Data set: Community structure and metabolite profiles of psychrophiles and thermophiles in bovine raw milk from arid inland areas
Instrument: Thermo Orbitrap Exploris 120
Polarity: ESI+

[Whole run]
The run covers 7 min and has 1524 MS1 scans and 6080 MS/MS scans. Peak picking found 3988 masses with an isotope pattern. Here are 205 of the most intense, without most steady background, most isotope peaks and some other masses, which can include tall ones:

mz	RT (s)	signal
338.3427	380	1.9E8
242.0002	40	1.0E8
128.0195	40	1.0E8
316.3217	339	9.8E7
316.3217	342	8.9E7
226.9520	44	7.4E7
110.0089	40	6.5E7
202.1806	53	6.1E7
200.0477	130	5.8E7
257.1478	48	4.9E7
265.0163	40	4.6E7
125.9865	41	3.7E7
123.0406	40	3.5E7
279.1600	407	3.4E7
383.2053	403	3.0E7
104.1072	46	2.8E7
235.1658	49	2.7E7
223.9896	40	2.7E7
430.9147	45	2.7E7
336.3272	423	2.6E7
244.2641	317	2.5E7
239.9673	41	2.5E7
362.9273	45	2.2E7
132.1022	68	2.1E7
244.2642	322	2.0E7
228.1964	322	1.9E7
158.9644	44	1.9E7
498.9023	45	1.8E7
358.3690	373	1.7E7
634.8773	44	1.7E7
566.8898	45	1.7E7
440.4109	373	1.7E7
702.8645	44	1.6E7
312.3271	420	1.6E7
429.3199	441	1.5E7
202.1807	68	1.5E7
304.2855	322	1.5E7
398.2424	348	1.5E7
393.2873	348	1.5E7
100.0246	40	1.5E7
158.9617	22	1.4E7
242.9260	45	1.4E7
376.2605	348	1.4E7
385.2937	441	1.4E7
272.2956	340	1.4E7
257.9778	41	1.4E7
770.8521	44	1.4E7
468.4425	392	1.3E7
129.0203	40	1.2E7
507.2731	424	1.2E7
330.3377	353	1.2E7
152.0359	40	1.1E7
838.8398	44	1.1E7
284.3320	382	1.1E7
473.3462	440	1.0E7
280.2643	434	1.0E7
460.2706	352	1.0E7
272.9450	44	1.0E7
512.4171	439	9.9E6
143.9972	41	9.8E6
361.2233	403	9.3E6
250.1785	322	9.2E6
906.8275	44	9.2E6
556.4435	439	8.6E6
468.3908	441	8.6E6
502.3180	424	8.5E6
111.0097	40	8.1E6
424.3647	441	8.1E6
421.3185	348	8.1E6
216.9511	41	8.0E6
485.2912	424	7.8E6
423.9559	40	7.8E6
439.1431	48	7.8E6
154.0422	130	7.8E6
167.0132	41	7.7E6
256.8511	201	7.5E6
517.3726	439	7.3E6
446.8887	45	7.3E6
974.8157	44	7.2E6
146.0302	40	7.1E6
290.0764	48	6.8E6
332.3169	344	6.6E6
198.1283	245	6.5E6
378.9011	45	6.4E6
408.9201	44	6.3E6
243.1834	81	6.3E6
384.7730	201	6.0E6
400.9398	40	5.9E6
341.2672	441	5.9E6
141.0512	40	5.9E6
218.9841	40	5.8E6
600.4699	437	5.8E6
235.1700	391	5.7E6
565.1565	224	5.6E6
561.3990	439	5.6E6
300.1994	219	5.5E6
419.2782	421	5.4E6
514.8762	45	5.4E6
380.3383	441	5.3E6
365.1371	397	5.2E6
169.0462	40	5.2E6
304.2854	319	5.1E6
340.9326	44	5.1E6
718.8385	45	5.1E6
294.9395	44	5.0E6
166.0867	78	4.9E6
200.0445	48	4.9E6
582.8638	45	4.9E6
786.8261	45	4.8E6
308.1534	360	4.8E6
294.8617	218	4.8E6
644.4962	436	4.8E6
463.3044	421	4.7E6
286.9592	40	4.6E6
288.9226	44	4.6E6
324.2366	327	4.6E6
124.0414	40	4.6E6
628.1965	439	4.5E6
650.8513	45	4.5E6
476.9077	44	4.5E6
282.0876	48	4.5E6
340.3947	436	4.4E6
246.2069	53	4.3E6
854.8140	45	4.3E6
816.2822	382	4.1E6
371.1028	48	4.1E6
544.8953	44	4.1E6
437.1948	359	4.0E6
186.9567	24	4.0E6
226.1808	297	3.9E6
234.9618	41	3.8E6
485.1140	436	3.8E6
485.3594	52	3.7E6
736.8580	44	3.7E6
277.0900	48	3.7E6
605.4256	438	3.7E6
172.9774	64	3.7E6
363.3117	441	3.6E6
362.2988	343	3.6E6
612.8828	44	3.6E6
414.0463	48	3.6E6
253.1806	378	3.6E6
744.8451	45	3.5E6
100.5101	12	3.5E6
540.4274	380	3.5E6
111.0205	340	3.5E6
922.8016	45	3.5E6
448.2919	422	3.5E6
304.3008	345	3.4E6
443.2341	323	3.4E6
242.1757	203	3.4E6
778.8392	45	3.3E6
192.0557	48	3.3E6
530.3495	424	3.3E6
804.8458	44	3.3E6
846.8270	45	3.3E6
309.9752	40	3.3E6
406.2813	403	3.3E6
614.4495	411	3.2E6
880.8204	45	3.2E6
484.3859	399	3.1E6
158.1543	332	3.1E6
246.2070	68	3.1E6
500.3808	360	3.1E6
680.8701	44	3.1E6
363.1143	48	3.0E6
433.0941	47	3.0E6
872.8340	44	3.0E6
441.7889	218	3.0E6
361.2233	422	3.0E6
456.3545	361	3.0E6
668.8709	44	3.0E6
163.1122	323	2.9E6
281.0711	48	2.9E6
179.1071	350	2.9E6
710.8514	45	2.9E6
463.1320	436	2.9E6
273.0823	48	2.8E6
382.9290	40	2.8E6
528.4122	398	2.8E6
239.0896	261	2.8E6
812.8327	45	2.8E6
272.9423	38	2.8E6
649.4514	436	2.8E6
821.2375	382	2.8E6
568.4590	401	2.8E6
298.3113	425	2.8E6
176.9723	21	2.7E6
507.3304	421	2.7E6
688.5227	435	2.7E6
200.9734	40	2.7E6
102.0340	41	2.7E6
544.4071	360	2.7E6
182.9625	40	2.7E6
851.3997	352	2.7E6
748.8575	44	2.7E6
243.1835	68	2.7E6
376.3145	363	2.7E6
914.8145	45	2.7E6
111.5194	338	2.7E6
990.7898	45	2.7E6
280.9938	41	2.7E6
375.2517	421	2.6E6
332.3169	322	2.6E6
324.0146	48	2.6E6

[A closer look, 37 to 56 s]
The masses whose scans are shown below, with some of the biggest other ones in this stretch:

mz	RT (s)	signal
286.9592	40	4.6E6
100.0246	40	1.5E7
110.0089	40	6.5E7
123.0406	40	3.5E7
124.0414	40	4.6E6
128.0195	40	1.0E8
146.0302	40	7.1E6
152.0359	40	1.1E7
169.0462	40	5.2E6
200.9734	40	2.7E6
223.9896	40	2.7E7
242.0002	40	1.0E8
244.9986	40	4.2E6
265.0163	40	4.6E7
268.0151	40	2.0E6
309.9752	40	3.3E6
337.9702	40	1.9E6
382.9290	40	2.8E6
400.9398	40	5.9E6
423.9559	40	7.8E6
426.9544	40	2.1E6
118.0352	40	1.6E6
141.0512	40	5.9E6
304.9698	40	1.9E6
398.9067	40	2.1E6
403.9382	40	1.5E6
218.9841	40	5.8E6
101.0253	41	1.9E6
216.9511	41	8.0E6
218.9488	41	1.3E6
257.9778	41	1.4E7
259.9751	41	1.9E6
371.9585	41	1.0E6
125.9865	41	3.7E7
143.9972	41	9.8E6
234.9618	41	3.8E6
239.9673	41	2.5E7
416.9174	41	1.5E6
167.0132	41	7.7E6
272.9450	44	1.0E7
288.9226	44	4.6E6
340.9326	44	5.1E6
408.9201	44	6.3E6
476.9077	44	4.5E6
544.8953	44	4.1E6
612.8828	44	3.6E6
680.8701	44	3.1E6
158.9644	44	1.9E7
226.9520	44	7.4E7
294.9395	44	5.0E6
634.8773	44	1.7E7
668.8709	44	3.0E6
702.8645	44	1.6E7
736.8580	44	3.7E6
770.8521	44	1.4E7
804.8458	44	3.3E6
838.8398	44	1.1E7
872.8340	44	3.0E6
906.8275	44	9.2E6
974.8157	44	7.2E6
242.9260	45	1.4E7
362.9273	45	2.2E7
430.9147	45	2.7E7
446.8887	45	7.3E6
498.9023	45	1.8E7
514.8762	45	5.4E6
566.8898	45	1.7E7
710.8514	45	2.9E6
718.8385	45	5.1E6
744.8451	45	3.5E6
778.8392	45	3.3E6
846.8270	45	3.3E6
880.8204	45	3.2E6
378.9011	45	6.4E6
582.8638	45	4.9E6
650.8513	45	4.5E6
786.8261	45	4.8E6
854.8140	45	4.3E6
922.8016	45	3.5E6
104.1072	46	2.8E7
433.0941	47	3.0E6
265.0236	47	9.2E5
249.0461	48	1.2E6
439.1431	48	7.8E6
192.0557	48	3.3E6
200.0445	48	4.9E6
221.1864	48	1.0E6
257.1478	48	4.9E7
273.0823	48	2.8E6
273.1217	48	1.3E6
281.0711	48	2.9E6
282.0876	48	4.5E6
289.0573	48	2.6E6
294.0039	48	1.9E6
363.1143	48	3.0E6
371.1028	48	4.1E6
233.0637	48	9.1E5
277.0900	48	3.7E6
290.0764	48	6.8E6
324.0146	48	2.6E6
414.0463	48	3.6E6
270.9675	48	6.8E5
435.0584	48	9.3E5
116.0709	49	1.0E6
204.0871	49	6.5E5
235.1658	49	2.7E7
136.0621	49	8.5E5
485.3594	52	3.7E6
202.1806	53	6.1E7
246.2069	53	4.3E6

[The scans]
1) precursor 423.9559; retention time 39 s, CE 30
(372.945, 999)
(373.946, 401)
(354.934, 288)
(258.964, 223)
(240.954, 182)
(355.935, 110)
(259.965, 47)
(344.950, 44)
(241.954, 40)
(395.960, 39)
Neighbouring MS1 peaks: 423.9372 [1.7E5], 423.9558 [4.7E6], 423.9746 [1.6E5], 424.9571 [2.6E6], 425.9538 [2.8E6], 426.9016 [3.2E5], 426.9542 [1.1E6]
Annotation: Likely inorganic or metal-containing ion. (p = 0.80)

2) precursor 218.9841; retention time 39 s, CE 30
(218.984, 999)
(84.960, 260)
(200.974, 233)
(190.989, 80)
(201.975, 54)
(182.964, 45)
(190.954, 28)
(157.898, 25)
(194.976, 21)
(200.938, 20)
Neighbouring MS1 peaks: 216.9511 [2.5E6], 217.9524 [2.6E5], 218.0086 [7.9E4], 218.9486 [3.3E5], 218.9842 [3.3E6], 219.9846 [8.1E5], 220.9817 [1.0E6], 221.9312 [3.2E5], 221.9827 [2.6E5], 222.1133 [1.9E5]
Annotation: Likely inorganic or metal-containing ion. (p = 0.65)

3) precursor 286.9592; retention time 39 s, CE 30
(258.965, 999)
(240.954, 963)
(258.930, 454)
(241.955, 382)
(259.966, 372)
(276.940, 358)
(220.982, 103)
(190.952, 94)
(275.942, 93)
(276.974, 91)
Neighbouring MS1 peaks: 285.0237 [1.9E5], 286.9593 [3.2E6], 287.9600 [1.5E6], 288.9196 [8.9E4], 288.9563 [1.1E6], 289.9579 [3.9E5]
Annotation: Likely inorganic or metal-containing ion. (p = 0.80)

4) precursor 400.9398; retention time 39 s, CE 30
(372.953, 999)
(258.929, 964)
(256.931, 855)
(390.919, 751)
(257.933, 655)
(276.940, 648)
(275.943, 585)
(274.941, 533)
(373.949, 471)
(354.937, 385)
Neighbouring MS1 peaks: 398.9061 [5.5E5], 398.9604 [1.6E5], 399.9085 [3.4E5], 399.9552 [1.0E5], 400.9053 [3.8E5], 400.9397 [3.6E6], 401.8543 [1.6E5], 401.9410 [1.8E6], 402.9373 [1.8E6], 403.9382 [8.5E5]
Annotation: Likely inorganic or metal-containing ion. (p = 0.80)

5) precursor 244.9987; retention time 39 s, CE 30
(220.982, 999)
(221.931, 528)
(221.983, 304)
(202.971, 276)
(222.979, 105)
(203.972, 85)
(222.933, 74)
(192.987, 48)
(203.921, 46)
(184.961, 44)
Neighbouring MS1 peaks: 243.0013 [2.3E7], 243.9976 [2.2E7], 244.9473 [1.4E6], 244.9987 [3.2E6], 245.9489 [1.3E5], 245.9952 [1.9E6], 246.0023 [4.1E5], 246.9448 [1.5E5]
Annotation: Likely inorganic or metal-containing ion. (p = 0.80)

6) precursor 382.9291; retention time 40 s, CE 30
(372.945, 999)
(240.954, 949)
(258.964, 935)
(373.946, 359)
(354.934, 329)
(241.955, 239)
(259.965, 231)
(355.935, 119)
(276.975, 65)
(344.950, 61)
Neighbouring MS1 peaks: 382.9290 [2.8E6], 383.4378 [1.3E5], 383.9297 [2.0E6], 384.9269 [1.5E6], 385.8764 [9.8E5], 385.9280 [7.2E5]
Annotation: Likely inorganic or metal-containing ion. (p = 0.80)

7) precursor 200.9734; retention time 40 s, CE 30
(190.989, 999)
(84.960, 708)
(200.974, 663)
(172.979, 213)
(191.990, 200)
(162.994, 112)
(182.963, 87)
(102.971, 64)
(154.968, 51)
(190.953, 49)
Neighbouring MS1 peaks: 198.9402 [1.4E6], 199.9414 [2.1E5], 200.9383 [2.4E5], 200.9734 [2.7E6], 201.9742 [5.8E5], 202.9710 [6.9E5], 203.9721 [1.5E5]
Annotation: Reads as calcium adduct ion (CaC8H3NO3+). (p = 0.93)

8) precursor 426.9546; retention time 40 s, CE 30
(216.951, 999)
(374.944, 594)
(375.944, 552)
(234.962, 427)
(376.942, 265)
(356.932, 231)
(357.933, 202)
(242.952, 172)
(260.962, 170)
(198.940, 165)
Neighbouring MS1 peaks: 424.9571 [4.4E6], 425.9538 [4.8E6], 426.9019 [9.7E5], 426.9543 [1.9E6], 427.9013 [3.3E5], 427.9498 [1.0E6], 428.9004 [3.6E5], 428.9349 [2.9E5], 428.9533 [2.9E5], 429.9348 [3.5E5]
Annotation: Likely inorganic or metal-containing ion. (p = 0.80)

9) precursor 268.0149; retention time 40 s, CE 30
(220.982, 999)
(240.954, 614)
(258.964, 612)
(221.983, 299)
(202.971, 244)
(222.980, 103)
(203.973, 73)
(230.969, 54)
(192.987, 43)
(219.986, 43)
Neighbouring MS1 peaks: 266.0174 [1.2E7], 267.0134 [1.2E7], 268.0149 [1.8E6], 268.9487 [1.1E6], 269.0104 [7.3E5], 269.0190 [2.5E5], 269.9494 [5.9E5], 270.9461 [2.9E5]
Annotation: Likely inorganic or metal-containing ion. (p = 0.80)

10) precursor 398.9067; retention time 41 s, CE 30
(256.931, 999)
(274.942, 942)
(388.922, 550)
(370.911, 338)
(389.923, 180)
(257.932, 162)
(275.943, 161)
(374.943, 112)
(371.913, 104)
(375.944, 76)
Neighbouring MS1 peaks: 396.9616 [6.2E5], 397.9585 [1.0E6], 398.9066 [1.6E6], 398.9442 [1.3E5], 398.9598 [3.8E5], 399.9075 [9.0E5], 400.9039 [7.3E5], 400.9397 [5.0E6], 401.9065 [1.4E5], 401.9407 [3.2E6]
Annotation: Likely inorganic or metal-containing ion. (p = 0.80)

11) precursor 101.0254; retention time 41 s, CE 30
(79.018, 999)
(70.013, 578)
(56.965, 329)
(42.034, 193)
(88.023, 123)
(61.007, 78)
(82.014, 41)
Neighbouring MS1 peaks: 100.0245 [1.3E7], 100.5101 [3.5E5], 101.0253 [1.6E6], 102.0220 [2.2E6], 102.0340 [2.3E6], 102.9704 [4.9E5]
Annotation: Formula: undetermined. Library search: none.

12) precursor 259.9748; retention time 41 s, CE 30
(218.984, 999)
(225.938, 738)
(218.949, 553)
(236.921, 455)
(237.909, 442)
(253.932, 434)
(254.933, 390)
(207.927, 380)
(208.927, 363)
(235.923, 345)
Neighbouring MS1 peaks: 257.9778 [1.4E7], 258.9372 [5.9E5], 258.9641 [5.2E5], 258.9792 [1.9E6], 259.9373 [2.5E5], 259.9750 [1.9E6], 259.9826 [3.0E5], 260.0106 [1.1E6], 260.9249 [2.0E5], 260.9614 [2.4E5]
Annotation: Likely inorganic or metal-containing ion. (p = 0.65)

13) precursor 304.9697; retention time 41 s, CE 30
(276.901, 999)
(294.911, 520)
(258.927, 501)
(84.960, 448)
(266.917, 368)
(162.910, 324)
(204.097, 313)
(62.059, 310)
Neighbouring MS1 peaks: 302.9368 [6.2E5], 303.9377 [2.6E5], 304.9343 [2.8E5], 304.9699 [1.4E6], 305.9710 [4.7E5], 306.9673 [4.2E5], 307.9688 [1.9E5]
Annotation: Likely inorganic or metal-containing ion. (p = 0.65)

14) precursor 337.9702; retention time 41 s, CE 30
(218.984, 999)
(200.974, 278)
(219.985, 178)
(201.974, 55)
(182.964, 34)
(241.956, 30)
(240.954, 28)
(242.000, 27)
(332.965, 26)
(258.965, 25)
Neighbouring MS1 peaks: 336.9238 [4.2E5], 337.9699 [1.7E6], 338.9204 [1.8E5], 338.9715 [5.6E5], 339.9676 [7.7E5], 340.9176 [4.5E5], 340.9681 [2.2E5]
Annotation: Likely inorganic or metal-containing ion. (p = 0.80)

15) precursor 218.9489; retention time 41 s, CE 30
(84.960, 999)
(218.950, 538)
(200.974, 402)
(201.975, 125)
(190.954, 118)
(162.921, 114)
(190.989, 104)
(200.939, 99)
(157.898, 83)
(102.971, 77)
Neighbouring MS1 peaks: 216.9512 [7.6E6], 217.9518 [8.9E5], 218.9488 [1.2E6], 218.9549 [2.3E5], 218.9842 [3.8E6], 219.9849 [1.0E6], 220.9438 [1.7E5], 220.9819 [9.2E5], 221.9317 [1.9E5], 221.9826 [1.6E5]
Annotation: Likely inorganic or metal-containing ion. (p = 0.65) The spectrum may be mixed.

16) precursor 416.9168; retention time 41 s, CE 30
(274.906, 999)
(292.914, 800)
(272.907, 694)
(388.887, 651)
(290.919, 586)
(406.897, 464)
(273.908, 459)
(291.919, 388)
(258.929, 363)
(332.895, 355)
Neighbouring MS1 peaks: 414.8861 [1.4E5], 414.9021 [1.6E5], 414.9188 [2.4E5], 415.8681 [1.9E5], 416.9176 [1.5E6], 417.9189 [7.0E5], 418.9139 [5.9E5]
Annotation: Likely inorganic or metal-containing ion. (p = 0.65)

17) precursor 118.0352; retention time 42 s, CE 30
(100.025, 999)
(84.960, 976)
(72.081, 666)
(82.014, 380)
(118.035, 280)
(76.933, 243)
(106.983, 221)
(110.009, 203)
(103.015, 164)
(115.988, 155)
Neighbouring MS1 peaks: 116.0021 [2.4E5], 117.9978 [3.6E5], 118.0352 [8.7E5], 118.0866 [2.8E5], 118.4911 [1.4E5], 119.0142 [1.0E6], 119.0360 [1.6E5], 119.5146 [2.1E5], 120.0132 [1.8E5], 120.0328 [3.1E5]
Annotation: Precursor loses H2O to 100.025, 2 H2O to 82.014. Formula: undetermined. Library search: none.

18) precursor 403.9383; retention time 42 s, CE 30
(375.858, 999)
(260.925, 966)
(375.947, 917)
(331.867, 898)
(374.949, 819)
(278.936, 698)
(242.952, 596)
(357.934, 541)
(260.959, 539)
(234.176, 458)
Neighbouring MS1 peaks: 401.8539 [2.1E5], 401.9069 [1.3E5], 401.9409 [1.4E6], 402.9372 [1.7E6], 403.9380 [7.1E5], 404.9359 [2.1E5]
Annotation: Likely inorganic or metal-containing ion. (p = 0.65)

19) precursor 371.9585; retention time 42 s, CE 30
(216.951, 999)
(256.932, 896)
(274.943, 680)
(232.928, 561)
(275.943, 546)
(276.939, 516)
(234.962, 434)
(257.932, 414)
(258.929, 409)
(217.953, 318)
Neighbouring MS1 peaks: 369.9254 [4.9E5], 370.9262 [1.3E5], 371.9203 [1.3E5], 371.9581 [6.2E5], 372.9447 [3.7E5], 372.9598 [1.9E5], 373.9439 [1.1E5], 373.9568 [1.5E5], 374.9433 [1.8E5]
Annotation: Likely inorganic or metal-containing ion. (p = 0.65)

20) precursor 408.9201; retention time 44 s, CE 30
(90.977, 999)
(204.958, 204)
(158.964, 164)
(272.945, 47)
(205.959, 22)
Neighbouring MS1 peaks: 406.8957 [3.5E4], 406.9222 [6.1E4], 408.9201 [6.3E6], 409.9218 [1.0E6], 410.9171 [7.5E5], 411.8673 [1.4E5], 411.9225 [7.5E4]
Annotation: Likely inorganic or metal-containing ion. (p = 0.80)

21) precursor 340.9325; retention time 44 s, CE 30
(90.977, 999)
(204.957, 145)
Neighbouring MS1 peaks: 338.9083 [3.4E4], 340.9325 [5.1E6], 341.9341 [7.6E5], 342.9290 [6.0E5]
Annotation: Likely inorganic or metal-containing ion. (p = 0.80)

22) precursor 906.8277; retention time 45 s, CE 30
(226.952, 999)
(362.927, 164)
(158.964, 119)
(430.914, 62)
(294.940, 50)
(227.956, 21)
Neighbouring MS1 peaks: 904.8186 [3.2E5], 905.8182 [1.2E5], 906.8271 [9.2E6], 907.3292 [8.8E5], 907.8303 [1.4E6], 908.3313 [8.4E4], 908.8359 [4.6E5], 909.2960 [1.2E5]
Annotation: Likely salt cluster ion. (p = 0.90)

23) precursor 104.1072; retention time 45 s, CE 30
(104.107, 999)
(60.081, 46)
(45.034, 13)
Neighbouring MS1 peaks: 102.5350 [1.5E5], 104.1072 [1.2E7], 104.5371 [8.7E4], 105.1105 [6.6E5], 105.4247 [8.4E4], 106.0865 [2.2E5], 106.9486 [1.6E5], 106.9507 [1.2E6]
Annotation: Ion formula C5H14NO+; adduct and structure open. (p = 0.98). Likely class: Organonitrogen compounds. This scan alone may not settle the call.
Peaks: 45.034: C2H5O+ (C3H9N lost); 60.081: C3H10N+ (C2H4O lost); 104.107: C5H14NO+ (precursor)

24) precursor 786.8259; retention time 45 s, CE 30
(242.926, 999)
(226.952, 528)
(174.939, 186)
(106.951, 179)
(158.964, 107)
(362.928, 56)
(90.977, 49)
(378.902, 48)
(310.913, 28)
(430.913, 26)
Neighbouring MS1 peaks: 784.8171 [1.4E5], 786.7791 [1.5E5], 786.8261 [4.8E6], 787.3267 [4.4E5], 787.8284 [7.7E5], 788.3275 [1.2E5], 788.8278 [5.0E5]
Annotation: Reads as salt cluster ion (C11H7O18F6Na9K+). (p = 0.91)

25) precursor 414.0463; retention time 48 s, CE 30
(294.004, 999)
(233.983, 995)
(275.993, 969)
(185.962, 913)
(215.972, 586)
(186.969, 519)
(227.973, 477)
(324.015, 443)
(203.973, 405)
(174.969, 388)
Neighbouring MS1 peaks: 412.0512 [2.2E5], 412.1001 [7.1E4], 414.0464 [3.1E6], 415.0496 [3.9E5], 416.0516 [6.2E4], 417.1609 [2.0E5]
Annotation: Likely inorganic or metal-containing ion. (p = 0.80)

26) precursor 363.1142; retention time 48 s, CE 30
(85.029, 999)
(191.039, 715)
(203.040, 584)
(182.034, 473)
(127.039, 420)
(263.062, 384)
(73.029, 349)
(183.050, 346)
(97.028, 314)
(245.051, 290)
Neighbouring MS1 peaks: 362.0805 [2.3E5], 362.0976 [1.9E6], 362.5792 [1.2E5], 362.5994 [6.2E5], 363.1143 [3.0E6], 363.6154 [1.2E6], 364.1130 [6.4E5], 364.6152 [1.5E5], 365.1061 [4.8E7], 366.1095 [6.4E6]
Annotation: Likely multiply charged ion. Another ion of the same compound would help confirm this. (p = 0.90)

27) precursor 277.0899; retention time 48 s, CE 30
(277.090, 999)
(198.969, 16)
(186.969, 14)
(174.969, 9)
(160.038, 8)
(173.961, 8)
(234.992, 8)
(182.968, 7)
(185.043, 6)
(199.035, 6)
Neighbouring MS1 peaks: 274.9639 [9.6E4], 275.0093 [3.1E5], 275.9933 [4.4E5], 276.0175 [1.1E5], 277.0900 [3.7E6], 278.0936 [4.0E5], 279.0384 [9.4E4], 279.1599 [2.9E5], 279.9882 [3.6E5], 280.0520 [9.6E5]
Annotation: Ion formula probably C9H18NaO8+. Possibly formed in the source.

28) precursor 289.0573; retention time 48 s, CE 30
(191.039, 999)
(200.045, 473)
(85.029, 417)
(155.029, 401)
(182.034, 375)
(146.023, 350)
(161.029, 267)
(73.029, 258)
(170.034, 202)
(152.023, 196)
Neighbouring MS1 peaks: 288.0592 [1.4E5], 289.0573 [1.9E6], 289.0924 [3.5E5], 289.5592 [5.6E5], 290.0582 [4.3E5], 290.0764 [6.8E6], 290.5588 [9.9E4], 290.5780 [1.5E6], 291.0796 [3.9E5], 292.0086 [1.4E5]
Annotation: Likely multiply charged ion. Another ion of the same compound would help confirm this. (p = 0.90)

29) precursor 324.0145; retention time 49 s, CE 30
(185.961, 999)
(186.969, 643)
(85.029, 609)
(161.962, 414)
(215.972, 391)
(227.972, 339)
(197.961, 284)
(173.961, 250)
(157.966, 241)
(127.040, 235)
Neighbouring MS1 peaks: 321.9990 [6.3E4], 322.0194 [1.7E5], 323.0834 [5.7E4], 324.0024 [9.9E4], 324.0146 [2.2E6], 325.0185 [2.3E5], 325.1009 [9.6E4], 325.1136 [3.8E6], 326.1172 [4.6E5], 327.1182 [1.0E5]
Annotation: Likely inorganic or metal-containing ion. (p = 0.80)

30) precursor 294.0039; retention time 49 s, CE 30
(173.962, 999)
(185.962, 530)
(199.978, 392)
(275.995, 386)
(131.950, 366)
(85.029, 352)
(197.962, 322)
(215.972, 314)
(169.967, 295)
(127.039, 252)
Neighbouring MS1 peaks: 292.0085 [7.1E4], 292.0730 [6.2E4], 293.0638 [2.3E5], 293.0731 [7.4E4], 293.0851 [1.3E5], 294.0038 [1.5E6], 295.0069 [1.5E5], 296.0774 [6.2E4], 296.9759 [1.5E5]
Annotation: Likely inorganic or metal-containing ion. (p = 0.80)

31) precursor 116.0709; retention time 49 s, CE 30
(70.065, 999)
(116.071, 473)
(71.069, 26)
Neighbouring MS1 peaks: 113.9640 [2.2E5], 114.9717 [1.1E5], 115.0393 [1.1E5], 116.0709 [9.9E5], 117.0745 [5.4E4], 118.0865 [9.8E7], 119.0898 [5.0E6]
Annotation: Best structure, with high confidence: Proline, O=C(O)C1CCCN1 (C5H9NO2, [M+H]+). (p = 0.92). Likely class: Carboxylic acids and derivatives.
Peaks: 70.065: C4H8N+ pyrrolinium (proline/pyrrolidine immonium); 116.071: C5H10NO2+ (precursor)
Possible structures for C5H9NO2 [M+H]+ (probability): Proline, O=C(O)C1CCCN1 0.92; none of these 0.08

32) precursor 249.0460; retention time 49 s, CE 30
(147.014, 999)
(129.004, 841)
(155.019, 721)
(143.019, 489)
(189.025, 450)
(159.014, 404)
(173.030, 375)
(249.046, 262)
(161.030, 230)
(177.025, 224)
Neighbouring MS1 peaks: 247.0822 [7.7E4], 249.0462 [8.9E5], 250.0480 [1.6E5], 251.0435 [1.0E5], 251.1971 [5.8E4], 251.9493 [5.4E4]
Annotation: Precursor loses C2H4O2 to 189.025. Formula: undetermined. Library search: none.

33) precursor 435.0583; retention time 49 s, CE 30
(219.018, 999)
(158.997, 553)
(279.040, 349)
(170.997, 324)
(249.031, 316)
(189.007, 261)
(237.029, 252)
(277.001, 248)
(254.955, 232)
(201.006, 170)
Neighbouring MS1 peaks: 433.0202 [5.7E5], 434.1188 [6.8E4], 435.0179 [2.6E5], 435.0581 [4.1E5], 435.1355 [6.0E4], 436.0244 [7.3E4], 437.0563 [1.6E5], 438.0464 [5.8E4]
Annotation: Likely metal adduct ion. (p = 0.52)

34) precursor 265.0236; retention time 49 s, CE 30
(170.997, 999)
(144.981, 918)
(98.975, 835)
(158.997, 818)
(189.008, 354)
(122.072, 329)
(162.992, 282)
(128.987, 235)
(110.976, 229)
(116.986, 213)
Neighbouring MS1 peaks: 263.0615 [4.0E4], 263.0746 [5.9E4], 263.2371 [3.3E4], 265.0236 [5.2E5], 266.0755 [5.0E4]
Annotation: Reads as calcium adduct ion (CaC7H13O8+). (p = 0.97)

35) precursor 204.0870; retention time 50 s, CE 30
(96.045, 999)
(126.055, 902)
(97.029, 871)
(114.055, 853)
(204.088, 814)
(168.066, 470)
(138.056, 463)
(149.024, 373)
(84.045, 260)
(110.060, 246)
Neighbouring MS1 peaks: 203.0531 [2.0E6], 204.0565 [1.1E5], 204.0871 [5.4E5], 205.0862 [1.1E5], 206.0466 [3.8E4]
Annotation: Ion formula C8H14NO5+; adduct and structure open. (p = 1.00). Likely class: Organooxygen compounds.
Peaks: 84.045: C4H6NO+; 96.045: C5H6NO+; 97.029: C5H5O2+; 110.060: C6H8NO+ (C2H6O4 lost); 114.055: C5H8NO2+ (C3H6O3 lost); 126.055: C6H8NO2+ (C2H6O3 lost); 138.056: C7H8NO2+; 168.066: C8H10NO3+ (2 H2O lost); 204.088: C8H14NO5+ (precursor)

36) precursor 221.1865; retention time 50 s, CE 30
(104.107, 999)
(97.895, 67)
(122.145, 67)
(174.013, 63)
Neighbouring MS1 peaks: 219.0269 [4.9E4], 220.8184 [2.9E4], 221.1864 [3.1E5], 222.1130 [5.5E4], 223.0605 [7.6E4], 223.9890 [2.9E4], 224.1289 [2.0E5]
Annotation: Ion formula probably C10H25N2O3+. (p = 0.83). Likely class: Carboxylic acids and derivatives.
Peaks: 104.107: C5H14NO+

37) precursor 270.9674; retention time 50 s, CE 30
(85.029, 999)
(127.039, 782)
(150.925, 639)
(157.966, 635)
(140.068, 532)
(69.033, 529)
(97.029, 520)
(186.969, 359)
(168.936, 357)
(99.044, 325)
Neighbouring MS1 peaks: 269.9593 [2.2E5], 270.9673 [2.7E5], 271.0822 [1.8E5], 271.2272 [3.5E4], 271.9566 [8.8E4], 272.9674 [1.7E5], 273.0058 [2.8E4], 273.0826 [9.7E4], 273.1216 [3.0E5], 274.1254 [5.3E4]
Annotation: Likely metal adduct ion. (p = 0.62)

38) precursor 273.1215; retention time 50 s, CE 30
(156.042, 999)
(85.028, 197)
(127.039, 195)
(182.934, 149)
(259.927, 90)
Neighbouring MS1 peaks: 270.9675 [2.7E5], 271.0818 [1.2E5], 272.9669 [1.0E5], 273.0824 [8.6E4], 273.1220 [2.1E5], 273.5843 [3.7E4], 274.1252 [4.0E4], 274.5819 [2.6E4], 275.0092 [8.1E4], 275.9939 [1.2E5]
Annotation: Ion formula C10H22KN2O4+; adduct and structure open. Another ion of the same compound would help confirm this. (p = 0.95).
Peaks: 85.028: C4H5O2+; 127.039: C6H7O3+; 156.042: C5H11KNO2+

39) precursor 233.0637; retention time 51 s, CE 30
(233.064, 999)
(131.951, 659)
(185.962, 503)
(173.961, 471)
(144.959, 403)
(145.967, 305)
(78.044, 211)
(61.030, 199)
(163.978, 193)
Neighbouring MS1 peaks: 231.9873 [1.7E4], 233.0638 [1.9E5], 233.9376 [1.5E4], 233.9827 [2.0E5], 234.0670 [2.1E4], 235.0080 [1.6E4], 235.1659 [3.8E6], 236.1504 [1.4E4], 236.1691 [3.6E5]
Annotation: Ion formula probably C7H14NaO7+. Another ion of the same compound would help confirm this. Some main peaks are unassigned, so the spectrum may be mixed.

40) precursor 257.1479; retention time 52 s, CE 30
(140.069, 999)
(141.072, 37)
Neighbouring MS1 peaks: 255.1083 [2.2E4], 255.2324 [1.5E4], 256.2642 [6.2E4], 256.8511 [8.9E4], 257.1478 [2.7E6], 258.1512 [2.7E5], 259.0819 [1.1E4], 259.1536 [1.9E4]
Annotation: Comes out with scan 38, and together they fit one molecule, C10H22N2O4, as [M+K]+ there and [M+Na]+ here. That would make the ion C10H22N2NaO4+.
Peaks: 140.069: C5H11NNaO2+

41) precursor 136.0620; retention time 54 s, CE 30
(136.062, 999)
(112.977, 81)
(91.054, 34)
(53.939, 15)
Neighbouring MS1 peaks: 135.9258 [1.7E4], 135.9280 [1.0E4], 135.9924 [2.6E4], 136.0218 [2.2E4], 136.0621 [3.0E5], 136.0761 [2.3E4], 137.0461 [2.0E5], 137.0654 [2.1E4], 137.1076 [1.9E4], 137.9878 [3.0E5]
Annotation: Ion formula probably C5H6N5+. Possibly formed in the source.

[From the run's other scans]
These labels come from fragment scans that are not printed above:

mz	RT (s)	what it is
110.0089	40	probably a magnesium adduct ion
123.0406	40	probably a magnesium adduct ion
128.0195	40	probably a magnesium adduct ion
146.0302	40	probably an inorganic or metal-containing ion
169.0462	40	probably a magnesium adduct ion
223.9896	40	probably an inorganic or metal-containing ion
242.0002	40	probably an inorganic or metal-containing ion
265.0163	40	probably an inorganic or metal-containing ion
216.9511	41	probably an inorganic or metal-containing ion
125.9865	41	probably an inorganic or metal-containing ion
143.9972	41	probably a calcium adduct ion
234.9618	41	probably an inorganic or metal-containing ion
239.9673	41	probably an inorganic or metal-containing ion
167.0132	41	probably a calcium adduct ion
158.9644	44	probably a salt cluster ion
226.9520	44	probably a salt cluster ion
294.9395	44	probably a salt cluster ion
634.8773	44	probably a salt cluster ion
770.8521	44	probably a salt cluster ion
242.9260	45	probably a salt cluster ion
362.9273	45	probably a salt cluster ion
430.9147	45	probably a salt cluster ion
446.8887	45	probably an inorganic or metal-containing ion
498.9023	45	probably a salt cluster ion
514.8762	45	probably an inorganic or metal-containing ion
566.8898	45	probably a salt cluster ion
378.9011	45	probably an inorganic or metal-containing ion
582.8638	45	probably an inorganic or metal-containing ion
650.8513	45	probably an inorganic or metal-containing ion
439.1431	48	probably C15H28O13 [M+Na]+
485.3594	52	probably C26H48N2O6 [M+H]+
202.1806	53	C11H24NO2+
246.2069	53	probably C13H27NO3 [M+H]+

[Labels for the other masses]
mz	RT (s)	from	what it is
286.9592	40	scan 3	probably an inorganic or metal-containing ion
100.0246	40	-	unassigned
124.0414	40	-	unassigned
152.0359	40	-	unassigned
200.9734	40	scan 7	probably a calcium adduct ion
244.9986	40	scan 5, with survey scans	probably an isotope peak of 242.0002
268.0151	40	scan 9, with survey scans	probably an isotope peak of 265.0163
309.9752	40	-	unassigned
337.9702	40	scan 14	probably an inorganic or metal-containing ion
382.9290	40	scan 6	probably an inorganic or metal-containing ion
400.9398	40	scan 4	probably an inorganic or metal-containing ion
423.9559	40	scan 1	probably an inorganic or metal-containing ion
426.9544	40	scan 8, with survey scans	probably an isotope peak of 424.9570
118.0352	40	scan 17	unassigned
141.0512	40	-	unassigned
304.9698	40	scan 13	probably an inorganic or metal-containing ion
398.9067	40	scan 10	probably an inorganic or metal-containing ion
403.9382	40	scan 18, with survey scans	probably an isotope peak of 401.9408
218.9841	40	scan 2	probably an inorganic or metal-containing ion
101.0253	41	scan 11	unassigned
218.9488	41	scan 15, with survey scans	probably an isotope peak of 216.9511
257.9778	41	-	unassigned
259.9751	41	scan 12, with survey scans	probably an isotope peak of 257.9778
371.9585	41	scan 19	probably an inorganic or metal-containing ion
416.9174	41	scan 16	probably an inorganic or metal-containing ion
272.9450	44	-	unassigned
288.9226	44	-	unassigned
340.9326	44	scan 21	probably an inorganic or metal-containing ion
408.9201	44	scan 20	probably an inorganic or metal-containing ion
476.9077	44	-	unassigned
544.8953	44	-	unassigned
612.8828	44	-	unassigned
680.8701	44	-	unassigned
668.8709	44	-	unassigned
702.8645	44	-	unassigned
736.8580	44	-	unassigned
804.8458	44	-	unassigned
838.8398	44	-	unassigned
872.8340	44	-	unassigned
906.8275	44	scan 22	probably a salt cluster ion
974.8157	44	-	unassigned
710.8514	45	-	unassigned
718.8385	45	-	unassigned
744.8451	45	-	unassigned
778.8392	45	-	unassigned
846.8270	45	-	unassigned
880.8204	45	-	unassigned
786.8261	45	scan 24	probably a salt cluster ion
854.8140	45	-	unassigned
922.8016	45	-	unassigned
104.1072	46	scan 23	probably C5H14NO+
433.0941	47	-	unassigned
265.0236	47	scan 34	probably a calcium adduct ion
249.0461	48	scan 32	unassigned
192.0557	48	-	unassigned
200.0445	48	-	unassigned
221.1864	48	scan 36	tentatively C10H25N2O3+
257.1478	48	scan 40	probably C10H22N2NaO4+, which with 235.1658 and 273.1217 fits [M+Na]+ of C10H22N2O4
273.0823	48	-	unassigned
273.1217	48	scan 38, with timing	probably [M+K]+ of the molecule that gives 257.1478 (C10H22N2O4)
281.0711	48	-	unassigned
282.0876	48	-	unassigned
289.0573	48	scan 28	probably a multiply charged ion
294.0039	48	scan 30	probably an inorganic or metal-containing ion
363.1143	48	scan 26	probably a multiply charged ion
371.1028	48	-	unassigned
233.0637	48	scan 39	tentatively C7H14NaO7+ (the spectrum may be mixed)
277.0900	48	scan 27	tentatively C9H18NaO8+
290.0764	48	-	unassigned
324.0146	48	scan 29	probably an inorganic or metal-containing ion
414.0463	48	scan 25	probably an inorganic or metal-containing ion
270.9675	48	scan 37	probably a metal adduct ion
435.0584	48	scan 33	probably a metal adduct ion
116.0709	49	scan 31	Proline, C5H9NO2 [M+H]+
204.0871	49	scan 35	C8H14NO5+
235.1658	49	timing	probably [M+H]+ of the molecule that gives 257.1478 (C10H22N2O4)
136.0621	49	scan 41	tentatively C5H6N5+

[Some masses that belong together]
- At 48 s, 3 masses probably come from one molecule, C10H22N2O4: 257.1478 [M+Na]+, 235.1658 [M+H]+ and 273.1217 [M+K]+.